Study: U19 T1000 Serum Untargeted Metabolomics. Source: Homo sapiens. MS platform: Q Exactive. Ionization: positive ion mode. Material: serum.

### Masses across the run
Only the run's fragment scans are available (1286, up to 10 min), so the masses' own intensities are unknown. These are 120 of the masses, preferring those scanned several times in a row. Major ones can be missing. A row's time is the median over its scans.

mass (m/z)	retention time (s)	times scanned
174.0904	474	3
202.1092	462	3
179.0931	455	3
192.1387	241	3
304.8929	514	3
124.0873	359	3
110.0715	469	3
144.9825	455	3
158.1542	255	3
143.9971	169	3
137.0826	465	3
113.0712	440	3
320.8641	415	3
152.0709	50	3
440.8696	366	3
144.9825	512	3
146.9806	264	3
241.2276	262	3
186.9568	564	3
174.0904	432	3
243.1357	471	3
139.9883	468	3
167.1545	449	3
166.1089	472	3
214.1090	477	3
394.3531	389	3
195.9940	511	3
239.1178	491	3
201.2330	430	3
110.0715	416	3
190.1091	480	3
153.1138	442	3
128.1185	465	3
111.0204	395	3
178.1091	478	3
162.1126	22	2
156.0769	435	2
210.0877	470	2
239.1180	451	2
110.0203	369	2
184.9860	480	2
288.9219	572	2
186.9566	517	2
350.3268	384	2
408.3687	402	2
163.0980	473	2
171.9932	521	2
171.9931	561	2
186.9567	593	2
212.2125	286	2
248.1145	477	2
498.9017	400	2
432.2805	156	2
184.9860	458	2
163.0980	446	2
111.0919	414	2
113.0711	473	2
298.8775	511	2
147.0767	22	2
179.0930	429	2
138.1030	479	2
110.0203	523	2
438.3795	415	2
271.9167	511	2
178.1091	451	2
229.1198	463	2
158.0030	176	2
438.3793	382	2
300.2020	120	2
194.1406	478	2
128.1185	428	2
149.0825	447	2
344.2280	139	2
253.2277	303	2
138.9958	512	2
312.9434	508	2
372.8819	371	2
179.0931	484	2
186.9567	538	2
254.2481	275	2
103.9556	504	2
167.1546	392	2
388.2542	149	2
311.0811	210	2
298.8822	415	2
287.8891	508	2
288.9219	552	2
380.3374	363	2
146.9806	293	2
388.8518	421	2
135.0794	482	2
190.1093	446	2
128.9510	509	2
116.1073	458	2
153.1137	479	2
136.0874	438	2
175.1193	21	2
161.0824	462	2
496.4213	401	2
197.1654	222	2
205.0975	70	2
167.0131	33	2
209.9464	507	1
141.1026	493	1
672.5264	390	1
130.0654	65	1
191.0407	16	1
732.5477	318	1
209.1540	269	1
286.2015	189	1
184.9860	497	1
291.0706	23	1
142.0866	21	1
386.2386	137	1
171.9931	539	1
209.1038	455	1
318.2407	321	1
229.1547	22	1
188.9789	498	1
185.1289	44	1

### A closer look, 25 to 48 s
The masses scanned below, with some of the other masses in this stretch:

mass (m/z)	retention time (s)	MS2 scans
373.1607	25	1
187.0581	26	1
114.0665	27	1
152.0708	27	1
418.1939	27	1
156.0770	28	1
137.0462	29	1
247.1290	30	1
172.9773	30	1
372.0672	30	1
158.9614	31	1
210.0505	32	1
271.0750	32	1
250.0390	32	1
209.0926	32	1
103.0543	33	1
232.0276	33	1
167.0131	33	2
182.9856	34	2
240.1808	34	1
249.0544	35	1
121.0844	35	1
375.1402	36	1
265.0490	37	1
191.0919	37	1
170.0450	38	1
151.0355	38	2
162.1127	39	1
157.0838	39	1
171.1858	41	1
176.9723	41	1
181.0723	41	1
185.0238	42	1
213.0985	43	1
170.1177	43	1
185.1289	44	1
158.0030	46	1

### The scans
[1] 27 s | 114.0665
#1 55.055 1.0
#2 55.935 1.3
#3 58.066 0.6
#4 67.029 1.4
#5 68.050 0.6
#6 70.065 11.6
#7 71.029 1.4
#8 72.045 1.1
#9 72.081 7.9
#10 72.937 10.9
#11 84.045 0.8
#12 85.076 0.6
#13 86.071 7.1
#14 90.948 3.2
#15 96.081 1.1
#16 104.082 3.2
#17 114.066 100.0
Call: Tentative composition C4H8N3O+.

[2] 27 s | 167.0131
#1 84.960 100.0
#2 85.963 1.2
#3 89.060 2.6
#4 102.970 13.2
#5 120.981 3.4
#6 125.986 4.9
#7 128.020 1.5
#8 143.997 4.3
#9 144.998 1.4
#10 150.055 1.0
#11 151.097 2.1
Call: Likely inorganic or metal-containing ion.

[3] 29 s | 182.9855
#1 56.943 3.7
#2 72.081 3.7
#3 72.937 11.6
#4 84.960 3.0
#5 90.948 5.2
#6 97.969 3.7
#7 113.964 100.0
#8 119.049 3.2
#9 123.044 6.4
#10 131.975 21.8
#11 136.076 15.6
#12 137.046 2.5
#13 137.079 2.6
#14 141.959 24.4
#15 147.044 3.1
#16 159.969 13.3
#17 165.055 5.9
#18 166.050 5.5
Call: Likely inorganic or metal-containing ion.

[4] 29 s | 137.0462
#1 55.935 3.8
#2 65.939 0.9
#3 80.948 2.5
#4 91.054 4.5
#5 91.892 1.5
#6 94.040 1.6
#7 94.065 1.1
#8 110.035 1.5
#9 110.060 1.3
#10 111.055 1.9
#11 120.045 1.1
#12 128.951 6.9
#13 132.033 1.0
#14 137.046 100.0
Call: Ion formula C5H5N4O+; adduct and structure open. This scan alone may not settle the call.

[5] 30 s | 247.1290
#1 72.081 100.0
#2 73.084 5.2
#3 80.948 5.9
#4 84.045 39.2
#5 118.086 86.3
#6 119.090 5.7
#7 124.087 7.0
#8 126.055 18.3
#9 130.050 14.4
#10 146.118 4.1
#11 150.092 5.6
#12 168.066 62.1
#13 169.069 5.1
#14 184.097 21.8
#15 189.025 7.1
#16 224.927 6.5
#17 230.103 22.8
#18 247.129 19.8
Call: C10H19N2O5+; most likely C10H18N2O5 as [M+H]+. No structure assigned. Likely class: Carboxylic acids and derivatives.
Peaks: m/z 72.081 C4H10N+; m/z 84.045 C4H6NO+; m/z 118.086 C5H12NO2+; m/z 126.055 C6H8NO2+; m/z 130.050 C5H8NO3+; m/z 146.118 C7H16NO2+; m/z 150.092 C9H12NO+; m/z 168.066 C8H10NO3+; m/z 184.097 C9H14NO3+ (CH5NO2 lost); m/z 230.103 C10H16NO5+ (NH3 lost); m/z 247.129 C10H19N2O5+ (precursor)
Candidates for C10H18N2O5 [M+H]+, with the chance of each: 38% gamma-glutamylvaline, CC(C)C(NC(=O)CCC(N)C(=O)O)C(=O)O; 16% 2-amino-5-[[(1S)-1-carboxybutyl]amino]-5-oxopentanoic acid, CCCC(NC(=O)CCC(N)C(=O)O)C(=O)O; 46% none of these

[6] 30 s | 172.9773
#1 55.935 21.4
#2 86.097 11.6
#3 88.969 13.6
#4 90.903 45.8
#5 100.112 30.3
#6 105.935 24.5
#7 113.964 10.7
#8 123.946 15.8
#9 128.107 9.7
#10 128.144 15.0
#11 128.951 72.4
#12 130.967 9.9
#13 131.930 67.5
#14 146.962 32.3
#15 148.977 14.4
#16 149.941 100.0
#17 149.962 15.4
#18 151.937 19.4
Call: Likely inorganic or metal-containing ion.

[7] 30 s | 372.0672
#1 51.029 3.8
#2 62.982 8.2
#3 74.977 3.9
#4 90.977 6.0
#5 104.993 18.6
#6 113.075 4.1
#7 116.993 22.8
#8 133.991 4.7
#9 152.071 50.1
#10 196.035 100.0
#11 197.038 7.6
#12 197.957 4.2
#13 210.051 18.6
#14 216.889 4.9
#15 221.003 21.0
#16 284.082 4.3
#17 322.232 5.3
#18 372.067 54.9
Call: Neutral losses: C6H8O6 to 196.035. Fragments with one fitting formula: 152.071 C8H10NO2+. Ranked ion formulas (unconfirmed): C15H19NO6PS+, score 0.44. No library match.

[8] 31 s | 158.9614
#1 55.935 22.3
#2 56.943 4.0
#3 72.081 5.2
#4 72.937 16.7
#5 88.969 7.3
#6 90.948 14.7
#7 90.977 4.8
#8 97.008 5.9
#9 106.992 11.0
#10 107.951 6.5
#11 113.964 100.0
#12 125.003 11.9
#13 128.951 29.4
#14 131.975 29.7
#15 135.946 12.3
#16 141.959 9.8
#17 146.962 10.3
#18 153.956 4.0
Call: Likely salt cluster ion.

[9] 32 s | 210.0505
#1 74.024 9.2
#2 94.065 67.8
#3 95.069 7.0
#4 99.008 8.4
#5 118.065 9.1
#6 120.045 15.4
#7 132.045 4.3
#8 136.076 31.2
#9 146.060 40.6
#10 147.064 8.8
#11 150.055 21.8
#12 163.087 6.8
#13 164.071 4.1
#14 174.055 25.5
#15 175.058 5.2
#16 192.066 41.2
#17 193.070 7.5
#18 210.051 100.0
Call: Fragments with one fitting formula: 99.008 C4H3O3+, 74.024 C2H4NO2+. Formula: undetermined. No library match.

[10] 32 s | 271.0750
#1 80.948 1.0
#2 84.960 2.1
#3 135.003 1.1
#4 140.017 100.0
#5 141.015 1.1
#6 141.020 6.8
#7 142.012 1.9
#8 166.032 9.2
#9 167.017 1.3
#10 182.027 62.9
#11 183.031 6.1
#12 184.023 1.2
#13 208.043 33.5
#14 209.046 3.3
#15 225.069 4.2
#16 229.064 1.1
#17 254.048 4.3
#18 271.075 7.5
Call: [M+H]+ of C11H14N2O4S, probably 3-(Cystein-S-yl)paracetamol, CC(=O)Nc1ccc(O)c(SCC(N)C(=O)O)c1. Likely class: Carboxylic acids and derivatives.
Peaks: m/z 140.017 C6H6NOS+; m/z 166.032 C8H8NOS+; m/z 182.027 C8H8NO2S+ (C3H7NO2 lost); m/z 208.043 C10H10NO2S+ (CH5NO2 lost); m/z 225.069 C10H13N2O2S+ (CH2O2 lost); m/z 254.048 C11H12NO4S+ (NH3 lost); m/z 271.075 C11H15N2O4S+ (precursor)
Candidates for C11H14N2O4S [M+H]+, with the chance of each: 76% 3-(Cystein-S-yl)paracetamol, CC(=O)Nc1ccc(O)c(SCC(N)C(=O)O)c1; 24% none of these

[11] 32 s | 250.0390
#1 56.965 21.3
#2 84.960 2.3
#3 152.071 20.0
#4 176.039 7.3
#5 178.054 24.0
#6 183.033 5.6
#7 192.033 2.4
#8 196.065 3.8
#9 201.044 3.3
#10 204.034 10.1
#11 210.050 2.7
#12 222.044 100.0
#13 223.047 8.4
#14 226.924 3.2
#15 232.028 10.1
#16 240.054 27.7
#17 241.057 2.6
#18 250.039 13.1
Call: Reads as calcium adduct ion (CaC10H12NO4+).

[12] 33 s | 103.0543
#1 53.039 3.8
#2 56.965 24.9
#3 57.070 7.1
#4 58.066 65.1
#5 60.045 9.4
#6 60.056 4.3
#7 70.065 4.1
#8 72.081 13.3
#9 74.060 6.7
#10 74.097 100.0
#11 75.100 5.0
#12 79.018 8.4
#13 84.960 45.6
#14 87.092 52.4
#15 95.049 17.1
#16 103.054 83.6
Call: Tentative composition C8H7+. The call may need more than this one scan.

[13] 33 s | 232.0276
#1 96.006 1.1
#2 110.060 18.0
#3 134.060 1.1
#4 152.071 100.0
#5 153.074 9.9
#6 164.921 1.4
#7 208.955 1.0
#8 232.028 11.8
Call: Ion formula C8H10NO5S+; adduct and structure open. Likely class: Organic sulfuric acids and derivatives.
Peaks: m/z 110.060 C6H8NO+; m/z 152.071 C8H10NO2+ (SO3 lost); m/z 232.028 C8H10NO5S+ (precursor)

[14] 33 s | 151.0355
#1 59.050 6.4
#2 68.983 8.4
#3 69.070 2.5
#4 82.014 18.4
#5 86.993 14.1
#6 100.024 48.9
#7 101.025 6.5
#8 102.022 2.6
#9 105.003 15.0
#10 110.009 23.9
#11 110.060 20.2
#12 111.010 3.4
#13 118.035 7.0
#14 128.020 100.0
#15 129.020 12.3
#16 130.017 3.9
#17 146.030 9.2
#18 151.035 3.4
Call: Reads as magnesium adduct ion (MgC5H7N2O2+). This scan alone may not settle the call.

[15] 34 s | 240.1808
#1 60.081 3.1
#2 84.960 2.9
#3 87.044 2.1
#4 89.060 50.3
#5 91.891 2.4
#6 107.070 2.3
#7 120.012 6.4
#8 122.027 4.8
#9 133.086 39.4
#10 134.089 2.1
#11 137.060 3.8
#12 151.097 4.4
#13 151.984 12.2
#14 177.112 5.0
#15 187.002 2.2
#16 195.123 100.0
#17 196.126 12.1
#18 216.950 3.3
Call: [M+NH4]+ of C10H22O5, probably 3,6,9,12-Tetraoxatetradecan-1-ol, CCOCCOCCOCCOCCO.
Peaks: m/z 89.060 C4H9O2+; m/z 151.097 C6H15O4+ (C4H11NO lost); m/z 177.112 C8H17O4+; m/z 195.123 C8H19O5+ (C2H7N lost)
Candidates for C10H22O5 [M+NH4]+, with the chance of each: 72% 3,6,9,12-Tetraoxatetradecan-1-ol, CCOCCOCCOCCOCCO; 28% none of these

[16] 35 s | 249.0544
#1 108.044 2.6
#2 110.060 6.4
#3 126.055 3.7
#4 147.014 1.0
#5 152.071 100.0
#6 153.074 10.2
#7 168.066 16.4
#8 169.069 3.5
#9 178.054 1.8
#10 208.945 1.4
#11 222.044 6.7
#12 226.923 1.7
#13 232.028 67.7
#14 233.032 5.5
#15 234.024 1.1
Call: Best structure, with high confidence: Paracetamol sulfate, CC(=O)Nc1ccc(OS(=O)(=O)O)cc1 (C8H9NO5S, [M+NH4]+).
Peaks: m/z 110.060 C6H8NO+; m/z 152.071 C8H10NO2+ (H3NO3S lost); m/z 168.066 C8H10NO3+ (H3NO2S lost); m/z 222.044 C7H12NO5S+ (HCN lost); m/z 232.028 C8H10NO5S+ (NH3 lost)
Candidates for C8H9NO5S [M+NH4]+, with the chance of each: 94% Paracetamol sulfate, CC(=O)Nc1ccc(OS(=O)(=O)O)cc1; 6% none of these

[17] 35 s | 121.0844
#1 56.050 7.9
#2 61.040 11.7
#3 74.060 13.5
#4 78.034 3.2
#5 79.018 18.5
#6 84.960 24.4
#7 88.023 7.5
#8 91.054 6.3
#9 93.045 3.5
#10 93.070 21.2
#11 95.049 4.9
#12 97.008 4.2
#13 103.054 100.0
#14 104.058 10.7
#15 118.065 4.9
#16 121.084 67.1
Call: Ion formula C8H10N+; adduct and structure open. The selected precursor is its M+1 isotope peak.

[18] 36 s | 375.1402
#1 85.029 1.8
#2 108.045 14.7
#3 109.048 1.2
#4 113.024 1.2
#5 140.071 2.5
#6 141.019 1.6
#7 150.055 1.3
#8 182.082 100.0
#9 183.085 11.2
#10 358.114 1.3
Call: [M+NH4]+ of C15H19NO9; a weak lead is COc1cc(NC(C)=O)ccc1OC1OC(C(=O)O)C(O)C(O)C1O or something close to it. Likely class: Organooxygen compounds.
Peaks: m/z 108.045 C6H6NO+; m/z 182.082 C9H12NO3+

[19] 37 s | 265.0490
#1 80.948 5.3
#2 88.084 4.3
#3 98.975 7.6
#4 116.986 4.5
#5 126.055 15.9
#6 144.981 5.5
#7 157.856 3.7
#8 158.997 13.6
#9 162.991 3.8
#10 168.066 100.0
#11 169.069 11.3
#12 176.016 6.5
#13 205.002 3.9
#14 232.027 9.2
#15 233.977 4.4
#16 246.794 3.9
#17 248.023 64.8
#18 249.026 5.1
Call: C8H13N2O6S+; most likely C8H9NO6S as [M+NH4]+. No structure assigned. Likely class: Organic sulfuric acids and derivatives.
Peaks: m/z 98.975 H3O4S+; m/z 126.055 C6H8NO2+; m/z 144.981 CH5O6S+; m/z 158.997 C2H7O6S+; m/z 168.066 C8H10NO3+ (H3NO3S lost); m/z 248.023 C8H10NO6S+ (NH3 lost)

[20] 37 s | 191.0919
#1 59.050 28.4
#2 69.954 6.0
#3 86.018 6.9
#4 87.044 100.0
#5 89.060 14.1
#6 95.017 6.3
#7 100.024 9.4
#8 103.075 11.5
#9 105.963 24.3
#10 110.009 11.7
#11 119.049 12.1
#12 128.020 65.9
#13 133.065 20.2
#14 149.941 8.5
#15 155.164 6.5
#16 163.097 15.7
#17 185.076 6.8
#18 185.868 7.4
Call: Tentative composition C8H15O5+.
Peaks: m/z 59.050 C3H7O+; m/z 87.044 C4H7O2+; m/z 89.060 C4H9O2+; m/z 103.075 C5H11O2+ (C3H4O3 lost); m/z 119.049 C8H7O+; m/z 163.097 C7H15O4+ (CO lost)
Candidates for C8H14O5 [M+H]+, with the chance of each: 13% Diethylene glycol diacetate, CC(=O)OCCOCCOC(C)=O; 87% none of these

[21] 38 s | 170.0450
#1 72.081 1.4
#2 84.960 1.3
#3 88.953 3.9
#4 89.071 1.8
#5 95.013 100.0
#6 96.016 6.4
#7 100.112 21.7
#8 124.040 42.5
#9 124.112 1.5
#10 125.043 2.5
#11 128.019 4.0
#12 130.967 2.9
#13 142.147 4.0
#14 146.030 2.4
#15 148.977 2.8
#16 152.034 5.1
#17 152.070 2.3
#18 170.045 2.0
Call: [M+H]+ of C7H7NO4; best candidate, uncertain: N-(2-furoyl)glycine, O=C(O)CNC(=O)c1ccco1.
Peaks: m/z 95.013 C5H3O2+ (C2H5NO2 lost); m/z 124.040 C6H6NO2+ (CH2O2 lost); m/z 152.034 C7H6NO3+ (H2O lost); m/z 170.045 C7H8NO4+ (precursor)
Candidates for C7H7NO4 [M+H]+, with the chance of each: 65% N-(2-furoyl)glycine, O=C(O)CNC(=O)c1ccco1; 35% none of these

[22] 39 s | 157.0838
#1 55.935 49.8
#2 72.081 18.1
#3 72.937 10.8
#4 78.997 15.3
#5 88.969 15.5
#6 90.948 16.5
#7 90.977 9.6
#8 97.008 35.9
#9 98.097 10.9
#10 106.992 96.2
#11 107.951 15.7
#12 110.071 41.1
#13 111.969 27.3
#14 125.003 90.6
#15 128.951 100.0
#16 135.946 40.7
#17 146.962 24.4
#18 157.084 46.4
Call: Tentative composition C6H14NaO3+. Another ion of the same compound would help confirm this. Some main peaks are unassigned, so the spectrum may be mixed.

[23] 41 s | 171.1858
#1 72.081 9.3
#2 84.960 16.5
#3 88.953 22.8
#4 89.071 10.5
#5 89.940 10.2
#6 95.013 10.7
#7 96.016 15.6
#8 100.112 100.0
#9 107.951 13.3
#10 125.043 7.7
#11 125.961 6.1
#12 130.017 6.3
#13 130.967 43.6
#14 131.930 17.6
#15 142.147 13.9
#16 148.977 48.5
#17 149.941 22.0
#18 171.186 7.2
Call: C10H23N2+; most likely C10H22N2 as [M+H]+. No structure assigned. Some main peaks are unassigned, so the spectrum may be mixed.

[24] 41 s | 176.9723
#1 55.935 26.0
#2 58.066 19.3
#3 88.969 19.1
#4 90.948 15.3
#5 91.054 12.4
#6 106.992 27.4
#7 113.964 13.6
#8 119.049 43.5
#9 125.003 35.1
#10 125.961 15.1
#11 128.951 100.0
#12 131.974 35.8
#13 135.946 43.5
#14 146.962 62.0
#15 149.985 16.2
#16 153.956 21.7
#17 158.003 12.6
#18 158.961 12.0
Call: Likely inorganic or metal-containing ion.

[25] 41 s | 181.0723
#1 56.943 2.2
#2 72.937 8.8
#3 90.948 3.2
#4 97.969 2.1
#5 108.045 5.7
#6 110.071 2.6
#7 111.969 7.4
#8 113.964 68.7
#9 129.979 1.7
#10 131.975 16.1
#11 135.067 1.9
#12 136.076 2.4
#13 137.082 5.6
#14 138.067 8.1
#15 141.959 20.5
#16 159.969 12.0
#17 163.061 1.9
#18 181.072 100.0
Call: Ion formula C7H9N4O2+; adduct and structure open. Some main peaks are unassigned, so the spectrum may be mixed.

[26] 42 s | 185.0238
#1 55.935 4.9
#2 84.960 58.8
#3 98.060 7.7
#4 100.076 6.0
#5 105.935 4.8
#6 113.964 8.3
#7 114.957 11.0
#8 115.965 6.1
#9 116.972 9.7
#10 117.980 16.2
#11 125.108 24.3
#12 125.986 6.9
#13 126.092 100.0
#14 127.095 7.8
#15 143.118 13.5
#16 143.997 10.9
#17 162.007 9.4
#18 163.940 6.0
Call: Likely inorganic or metal-containing ion.

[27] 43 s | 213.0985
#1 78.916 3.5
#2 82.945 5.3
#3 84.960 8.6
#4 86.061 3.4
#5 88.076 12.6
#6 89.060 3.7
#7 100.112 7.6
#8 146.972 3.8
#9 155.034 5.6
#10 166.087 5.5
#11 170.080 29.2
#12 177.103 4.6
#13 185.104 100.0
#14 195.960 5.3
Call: [M+H]+ of C8H12N4O3; best candidate, uncertain: CN(C=O)c1c(N)n(C)c(=O)n(C)c1=O. Likely class: Diazines.
Peaks: m/z 88.076 C4H10NO+; m/z 170.080 C6H10N4O2+•; m/z 185.104 C7H13N4O2+ (CO lost)
Candidates for C8H12N4O3 [M+H]+, with the chance of each: 67% CN(C=O)c1c(N)n(C)c(=O)n(C)c1=O; 33% none of these

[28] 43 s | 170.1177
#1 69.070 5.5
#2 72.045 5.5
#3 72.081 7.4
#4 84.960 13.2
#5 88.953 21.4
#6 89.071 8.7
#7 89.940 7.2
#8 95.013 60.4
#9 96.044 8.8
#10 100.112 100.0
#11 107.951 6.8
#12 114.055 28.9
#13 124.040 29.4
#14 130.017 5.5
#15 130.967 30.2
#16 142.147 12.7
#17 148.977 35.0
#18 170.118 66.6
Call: Tentative composition C9H16NO2+. Some main peaks are unassigned, so the spectrum may be mixed.

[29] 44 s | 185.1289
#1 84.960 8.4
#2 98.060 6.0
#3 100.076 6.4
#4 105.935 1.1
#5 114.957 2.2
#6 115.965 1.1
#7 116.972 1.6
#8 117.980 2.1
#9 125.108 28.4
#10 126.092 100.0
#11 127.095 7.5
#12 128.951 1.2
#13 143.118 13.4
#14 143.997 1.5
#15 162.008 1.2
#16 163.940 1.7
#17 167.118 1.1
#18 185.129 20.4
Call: [M+H]+ of C9H16N2O2; best candidate, uncertain: N-[3-(2-oxopyrrolidin-1-yl)propyl]acetamide, CC(=O)NCCCN1CCCC1=O.
Peaks: m/z 98.060 C5H8NO+ (C4H9NO lost); m/z 100.076 C5H10NO+ (C4H7NO lost); m/z 125.108 C7H13N2+ (C2H4O2 lost); m/z 126.092 C7H12NO+ (C2H5NO lost); m/z 143.118 C7H15N2O+ (C2H2O lost); m/z 185.129 C9H17N2O2+ (precursor)
Candidates for C9H16N2O2 [M+H]+, with the chance of each: 51% N-[3-(2-oxopyrrolidin-1-yl)propyl]acetamide, CC(=O)NCCCN1CCCC1=O; 49% none of these

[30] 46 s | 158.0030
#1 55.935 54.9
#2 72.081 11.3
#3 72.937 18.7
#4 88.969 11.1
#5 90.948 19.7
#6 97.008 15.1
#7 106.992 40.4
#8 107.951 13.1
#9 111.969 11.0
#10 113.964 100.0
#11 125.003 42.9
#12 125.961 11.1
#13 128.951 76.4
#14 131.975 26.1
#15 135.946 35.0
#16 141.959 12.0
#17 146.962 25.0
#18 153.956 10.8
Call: Likely inorganic or metal-containing ion.

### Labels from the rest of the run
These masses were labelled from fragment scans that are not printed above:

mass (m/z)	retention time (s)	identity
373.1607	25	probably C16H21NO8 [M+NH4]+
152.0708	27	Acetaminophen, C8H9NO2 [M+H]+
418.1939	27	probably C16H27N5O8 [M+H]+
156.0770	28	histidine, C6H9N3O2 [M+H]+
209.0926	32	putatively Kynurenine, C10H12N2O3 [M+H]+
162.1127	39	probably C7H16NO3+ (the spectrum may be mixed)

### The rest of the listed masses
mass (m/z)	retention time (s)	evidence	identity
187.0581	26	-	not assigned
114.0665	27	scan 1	tentatively C4H8N3O+
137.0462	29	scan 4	probably C5H5N4O+
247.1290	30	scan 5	probably C10H18N2O5 [M+H]+
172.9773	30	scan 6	probably an inorganic or metal-containing ion
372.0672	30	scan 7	not assigned
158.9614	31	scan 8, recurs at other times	probably a salt cluster ion (perhaps background, or a peak's tail)
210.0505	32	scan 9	not assigned
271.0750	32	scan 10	likely 3-(Cystein-S-yl)paracetamol, C11H14N2O4S [M+H]+
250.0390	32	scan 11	probably a calcium adduct ion
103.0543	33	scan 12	tentatively C8H7+
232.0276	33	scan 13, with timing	probably [M+H]+ of the molecule that gives 249.0544 (Paracetamol sulfate)
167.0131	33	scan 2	probably an inorganic or metal-containing ion
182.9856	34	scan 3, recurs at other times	probably an inorganic or metal-containing ion (perhaps background, or a peak's tail)
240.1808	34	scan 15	likely 3,6,9,12-Tetraoxatetradecan-1-ol, C10H22O5 [M+NH4]+, usually a lab contaminant
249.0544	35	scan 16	Paracetamol sulfate, C8H9NO5S [M+NH4]+
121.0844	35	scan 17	perhaps an isotope peak of C8H10N+
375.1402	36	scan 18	tentatively COc1cc(NC(C)=O)ccc1OC1OC(C(=O)O)C(O)C(O)C1O or an isomer, C15H19NO9 [M+NH4]+
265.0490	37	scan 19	probably C8H9NO6S [M+NH4]+
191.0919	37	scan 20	tentatively C8H15O5+
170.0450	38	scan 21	tentatively N-(2-furoyl)glycine, C7H7NO4 [M+H]+
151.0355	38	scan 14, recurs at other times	probably a magnesium adduct ion (perhaps background, or a peak's tail)
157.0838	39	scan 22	tentatively C6H14NaO3+ (the spectrum may be mixed)
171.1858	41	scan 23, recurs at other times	probably C10H22N2 [M+H]+ (the spectrum may be mixed) (perhaps background, or a peak's tail)
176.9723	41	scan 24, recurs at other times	probably an inorganic or metal-containing ion (perhaps background, or a peak's tail)
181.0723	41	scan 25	probably C7H9N4O2+ (the spectrum may be mixed)
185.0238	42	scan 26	probably an inorganic or metal-containing ion
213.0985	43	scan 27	tentatively CN(C=O)c1c(N)n(C)c(=O)n(C)c1=O, C8H12N4O3 [M+H]+
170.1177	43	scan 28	tentatively C9H16NO2+ (the spectrum may be mixed)
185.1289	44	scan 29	tentatively N-[3-(2-oxopyrrolidin-1-yl)propyl]acetamide, C9H16N2O2 [M+H]+
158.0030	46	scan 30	probably an inorganic or metal-containing ion

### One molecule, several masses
- At 35 s, 2 masses probably come from one molecule, Paracetamol sulfate (C8H9NO5S): 249.0544 [M+NH4]+ and 232.0276 [M+H]+.